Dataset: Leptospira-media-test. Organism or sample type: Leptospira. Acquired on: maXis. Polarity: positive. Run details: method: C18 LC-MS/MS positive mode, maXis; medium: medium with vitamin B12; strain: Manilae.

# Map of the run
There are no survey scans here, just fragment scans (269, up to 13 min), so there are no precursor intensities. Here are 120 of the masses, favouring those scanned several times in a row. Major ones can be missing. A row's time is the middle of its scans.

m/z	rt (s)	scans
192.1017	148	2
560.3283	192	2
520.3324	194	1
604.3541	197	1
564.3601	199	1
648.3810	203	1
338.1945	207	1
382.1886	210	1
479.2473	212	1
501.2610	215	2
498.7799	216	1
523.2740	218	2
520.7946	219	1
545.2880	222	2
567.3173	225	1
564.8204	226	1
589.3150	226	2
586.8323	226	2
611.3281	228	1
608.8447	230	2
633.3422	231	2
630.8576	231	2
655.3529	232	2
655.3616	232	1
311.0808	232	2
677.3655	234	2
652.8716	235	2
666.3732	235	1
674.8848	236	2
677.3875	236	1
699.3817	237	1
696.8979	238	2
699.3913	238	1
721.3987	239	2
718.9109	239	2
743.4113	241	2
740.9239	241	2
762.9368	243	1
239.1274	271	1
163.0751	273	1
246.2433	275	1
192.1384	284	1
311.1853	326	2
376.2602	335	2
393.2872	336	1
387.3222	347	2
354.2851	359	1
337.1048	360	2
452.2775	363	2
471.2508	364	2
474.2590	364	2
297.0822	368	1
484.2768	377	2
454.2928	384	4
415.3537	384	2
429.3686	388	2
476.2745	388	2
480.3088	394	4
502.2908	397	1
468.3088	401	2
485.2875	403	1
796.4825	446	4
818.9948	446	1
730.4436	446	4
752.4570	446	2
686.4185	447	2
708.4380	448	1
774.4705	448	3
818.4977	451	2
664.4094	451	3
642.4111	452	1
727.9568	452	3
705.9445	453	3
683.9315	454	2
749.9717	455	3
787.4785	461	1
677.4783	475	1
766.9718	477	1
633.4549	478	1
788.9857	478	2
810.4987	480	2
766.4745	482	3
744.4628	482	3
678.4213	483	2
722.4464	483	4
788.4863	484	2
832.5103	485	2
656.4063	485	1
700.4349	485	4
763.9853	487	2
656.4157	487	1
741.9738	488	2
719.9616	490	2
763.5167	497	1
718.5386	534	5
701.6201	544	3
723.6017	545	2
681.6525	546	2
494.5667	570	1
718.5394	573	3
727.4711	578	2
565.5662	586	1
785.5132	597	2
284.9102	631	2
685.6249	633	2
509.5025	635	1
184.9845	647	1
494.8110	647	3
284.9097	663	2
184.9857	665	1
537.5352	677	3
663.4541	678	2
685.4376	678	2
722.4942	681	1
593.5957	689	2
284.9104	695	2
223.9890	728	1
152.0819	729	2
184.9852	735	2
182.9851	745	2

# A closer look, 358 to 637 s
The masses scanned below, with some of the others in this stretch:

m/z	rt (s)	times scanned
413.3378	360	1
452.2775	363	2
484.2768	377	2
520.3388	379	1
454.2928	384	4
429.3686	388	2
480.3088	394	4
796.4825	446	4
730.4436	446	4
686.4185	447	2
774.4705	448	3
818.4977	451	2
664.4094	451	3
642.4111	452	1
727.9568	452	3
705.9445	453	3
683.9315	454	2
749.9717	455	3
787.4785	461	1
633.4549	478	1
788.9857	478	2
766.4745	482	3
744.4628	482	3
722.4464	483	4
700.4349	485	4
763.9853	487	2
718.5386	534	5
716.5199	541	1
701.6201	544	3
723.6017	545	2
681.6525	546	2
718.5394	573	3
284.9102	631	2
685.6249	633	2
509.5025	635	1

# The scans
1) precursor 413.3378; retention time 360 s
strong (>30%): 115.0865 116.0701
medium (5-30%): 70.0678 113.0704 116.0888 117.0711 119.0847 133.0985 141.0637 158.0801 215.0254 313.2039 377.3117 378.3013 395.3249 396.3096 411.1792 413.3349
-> Ion C23H45N2O4+, likely [M+H]+ of C23H44N2O4; structure open. (p = 0.91). Class: Carboxylic acids and derivatives.
Assigned peaks: 113.0704 = C5H9N2O+ | 115.0865 = C5H11N2O+ | 116.0701 = C5H10NO2+ | 119.0847 = C9H11+ | 158.0801 = C7H12NO3+ | 378.3013 = C23H40NO3+ (H2O + NH3 lost) | 395.3249 = C23H43N2O3+ (H2O lost) | 396.3096 = C23H42NO4+ (NH3 lost) | 413.3349 = C23H45N2O4+ precursor

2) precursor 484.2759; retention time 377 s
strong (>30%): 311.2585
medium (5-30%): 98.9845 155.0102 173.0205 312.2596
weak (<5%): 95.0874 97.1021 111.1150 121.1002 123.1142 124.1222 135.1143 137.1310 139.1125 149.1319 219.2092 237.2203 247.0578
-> A weak lead: LPG 16:1, C22H43O9P, [M+H]+. What was isolated is the M+1 isotope of that ion. (p = 0.57)

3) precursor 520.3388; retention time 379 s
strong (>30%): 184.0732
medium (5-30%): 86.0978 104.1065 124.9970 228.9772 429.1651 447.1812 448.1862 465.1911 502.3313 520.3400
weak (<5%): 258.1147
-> Fragments are those of a lysophosphatidylcholine. Mass fits LPC 18:2, C26H50NO7P, as [M+H]+. The chain is known only by its carbons and double bonds.
Assigned peaks: 104.1065 = C5H14NO+ | 184.0732 = C5H15NO4P+ | 502.3313 = C26H49NO6P+ (H2O lost) | 520.3400 = C26H51NO7P+ precursor

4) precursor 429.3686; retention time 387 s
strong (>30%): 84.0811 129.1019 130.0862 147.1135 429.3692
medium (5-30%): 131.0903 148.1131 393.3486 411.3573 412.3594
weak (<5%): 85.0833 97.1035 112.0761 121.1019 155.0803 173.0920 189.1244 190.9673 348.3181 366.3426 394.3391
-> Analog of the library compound (CCCCCCCCCCCCCCCCCCC(=O)NC(CCCCN)C(=O)O); mass difference +1.9793, +O -CH2. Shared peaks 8, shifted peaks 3. Formula C24H48N2O4, [M+H]+. The scaffold is a hypothesis.
Assigned peaks: 84.0811 = C5H10N+ | 112.0761 = C6H10NO+ | 129.1019 = C6H13N2O+ | 130.0862 = C6H12NO2+ | 147.1135 = C6H15N2O2+ | 393.3486 = C24H45N2O2+ (2 H2O lost) | 411.3573 = C24H47N2O3+ (H2O lost) | 429.3692 = C24H49N2O4+ precursor

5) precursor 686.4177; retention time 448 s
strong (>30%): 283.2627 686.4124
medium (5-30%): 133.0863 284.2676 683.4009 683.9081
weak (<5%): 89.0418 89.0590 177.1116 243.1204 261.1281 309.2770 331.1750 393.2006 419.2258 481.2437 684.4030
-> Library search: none. No formula scored well. Low-mass fragments fit 89.0590 C4H9O2+.

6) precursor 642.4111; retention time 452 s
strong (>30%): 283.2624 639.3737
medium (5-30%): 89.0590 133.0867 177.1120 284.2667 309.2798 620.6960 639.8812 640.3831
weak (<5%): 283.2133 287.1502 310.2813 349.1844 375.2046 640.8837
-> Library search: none. No formula scored well. Low-mass fragments fit 89.0590 C4H9O2+.

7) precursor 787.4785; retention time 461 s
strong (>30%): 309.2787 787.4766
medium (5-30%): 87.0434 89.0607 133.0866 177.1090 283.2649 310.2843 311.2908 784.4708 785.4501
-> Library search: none. No formula scored well. Low-mass fragments fit 87.0434 C4H7O2+.

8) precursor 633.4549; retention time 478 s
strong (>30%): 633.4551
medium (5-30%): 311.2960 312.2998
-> Ion formula probably C34H65O10+. A better scan would help confirm this. (p = 0.74).
Assigned peaks: 311.2960 = C20H39O2+ | 633.4551 = C34H65O10+ precursor
Chance of each structure for C34H64O10 [M+H]+: CCCCCCCCCCCCCCCCCC(=O)OCCOCCOCCOCCOCCOC(=O)CCCCC(=O)O: 0.21 | none of these: 0.79

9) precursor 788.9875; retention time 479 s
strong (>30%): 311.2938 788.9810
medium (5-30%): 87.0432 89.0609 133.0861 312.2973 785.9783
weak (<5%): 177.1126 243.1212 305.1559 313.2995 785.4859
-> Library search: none. No formula scored well. Low-mass fragments fit 87.0432 C4H7O2+.

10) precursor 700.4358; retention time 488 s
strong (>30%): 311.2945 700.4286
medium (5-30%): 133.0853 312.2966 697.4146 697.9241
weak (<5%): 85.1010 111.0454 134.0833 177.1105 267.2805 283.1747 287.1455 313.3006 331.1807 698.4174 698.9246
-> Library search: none. No formula scored well.

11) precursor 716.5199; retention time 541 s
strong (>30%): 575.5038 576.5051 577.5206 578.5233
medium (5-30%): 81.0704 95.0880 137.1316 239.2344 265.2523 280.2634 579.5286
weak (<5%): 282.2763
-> Level 3: PE 34:2 | C39H74NO8P | [M+H]+. Sum composition; the individual chains are not resolved.
Assigned peaks: 81.0704 = C6H9+ | 137.1316 = C10H17+ | 265.2523 = C18H33O+ | 280.2634 = C18H34NO+ | 575.5038 = C37H67O4+ (C2H8NO4P lost) | 577.5206 = C37H69O4+ (C2H6NO4P lost)

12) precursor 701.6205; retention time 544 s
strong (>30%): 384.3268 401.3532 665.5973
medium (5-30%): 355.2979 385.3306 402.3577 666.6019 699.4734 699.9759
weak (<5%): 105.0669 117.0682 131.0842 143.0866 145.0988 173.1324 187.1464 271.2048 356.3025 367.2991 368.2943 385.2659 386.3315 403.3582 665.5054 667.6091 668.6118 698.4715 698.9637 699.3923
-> Ion formula probably C44H81N2O4+. (p = 0.67). Class: Fatty Acyls.
Assigned peaks: 355.2979 = C25H39O+ | 384.3268 = C26H42NO+ | 401.3532 = C26H45N2O+ | 665.5973 = C44H77N2O2+ (2 H2O lost) | 666.6019 = C44H78N2O2+•
Chance of each structure for C44H80N2O4 [M+H]+: CCCCCCC(O)CCCCCCCCCCC(=O)NCc1cccc(CNC(=O)CCCCCCCCCCC(O)CCCCCC)c1: 0.28 | CCCCCCC(O)CCCCCCCCCCC(=O)NCc1ccc(CNC(=O)CCCCCCCCCCC(O)CCCCCC)cc1: 0.17 | CCCCCCCC(O)CCCCCCCCCC(=O)NCc1cccc(CNC(=O)CCCCCCCCCC(O)CCCCCCC)c1: 0.03 | none of these: 0.52

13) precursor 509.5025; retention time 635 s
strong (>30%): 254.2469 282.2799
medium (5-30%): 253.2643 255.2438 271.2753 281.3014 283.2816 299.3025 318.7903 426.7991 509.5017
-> Ion C32H65N2O2+, likely [M+H]+ of C32H64N2O2; structure open. (p = 0.92). Class: Fatty Acyls.
Assigned peaks: 253.2643 = C16H33N2+ | 254.2469 = C16H32NO+ | 255.2438 = C15H31N2O+ | 271.2753 = C16H35N2O+ | 282.2799 = C18H36NO+ | 509.5017 = C32H65N2O2+ precursor
Chance of each structure for C32H64N2O2 [M+H]+: N-[2-(tetradecanoylamino)ethyl]hexadecanamide, CCCCCCCCCCCCCCCC(=O)NCCNC(=O)CCCCCCCCCCCCC: 0.50 | none of these: 0.50

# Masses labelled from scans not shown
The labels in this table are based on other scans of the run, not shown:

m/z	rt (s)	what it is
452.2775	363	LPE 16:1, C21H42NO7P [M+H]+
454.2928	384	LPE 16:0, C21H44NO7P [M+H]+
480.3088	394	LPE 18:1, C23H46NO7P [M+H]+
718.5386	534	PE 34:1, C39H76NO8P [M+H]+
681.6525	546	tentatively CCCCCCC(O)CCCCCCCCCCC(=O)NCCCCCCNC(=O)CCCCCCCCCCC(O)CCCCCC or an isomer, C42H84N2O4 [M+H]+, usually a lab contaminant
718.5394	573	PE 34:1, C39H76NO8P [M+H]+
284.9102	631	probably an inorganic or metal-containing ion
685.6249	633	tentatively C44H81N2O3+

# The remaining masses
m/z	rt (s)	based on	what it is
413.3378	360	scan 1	probably C23H44N2O4 [M+H]+
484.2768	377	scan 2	perhaps an isotope peak of C22H44O9P+
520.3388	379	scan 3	LPC 18:2, C26H50NO7P [M+H]+
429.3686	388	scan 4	probably C24H48N2O4 [M+H]+
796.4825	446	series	likely a PEG-type polymer or detergent, one of a series 44.026 Da apart in neutral mass
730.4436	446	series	likely a PEG-type polymer or detergent, one of a series 44.026 Da apart in neutral mass
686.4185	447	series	likely a PEG-type polymer or detergent, one of a series 44.026 Da apart in neutral mass
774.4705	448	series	likely a PEG-type polymer or detergent, one of a series 44.026 Da apart in neutral mass
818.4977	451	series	likely a PEG-type polymer or detergent, one of a series 44.026 Da apart in neutral mass
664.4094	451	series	likely a PEG-type polymer or detergent, one of a series 44.026 Da apart in neutral mass
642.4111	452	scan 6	unassigned
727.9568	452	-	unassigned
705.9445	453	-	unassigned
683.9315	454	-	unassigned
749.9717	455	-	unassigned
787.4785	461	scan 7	unassigned
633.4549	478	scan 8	tentatively C34H65O10+
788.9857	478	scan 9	unassigned
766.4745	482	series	likely a PEG-type polymer or detergent, one of a series 44.026 Da apart in neutral mass
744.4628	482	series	likely a PEG-type polymer or detergent, one of a series 44.026 Da apart in neutral mass
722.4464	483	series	likely a PEG-type polymer or detergent, one of a series 44.026 Da apart in neutral mass
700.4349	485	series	likely a PEG-type polymer or detergent, one of a series 44.026 Da apart in neutral mass
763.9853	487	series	likely a PEG-type polymer or detergent, one of a series 44.026 Da apart in neutral mass
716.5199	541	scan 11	PE 34:2, C39H74NO8P [M+H]+
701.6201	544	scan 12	tentatively C44H81N2O4+
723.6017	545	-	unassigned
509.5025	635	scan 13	probably C32H64N2O2 [M+H]+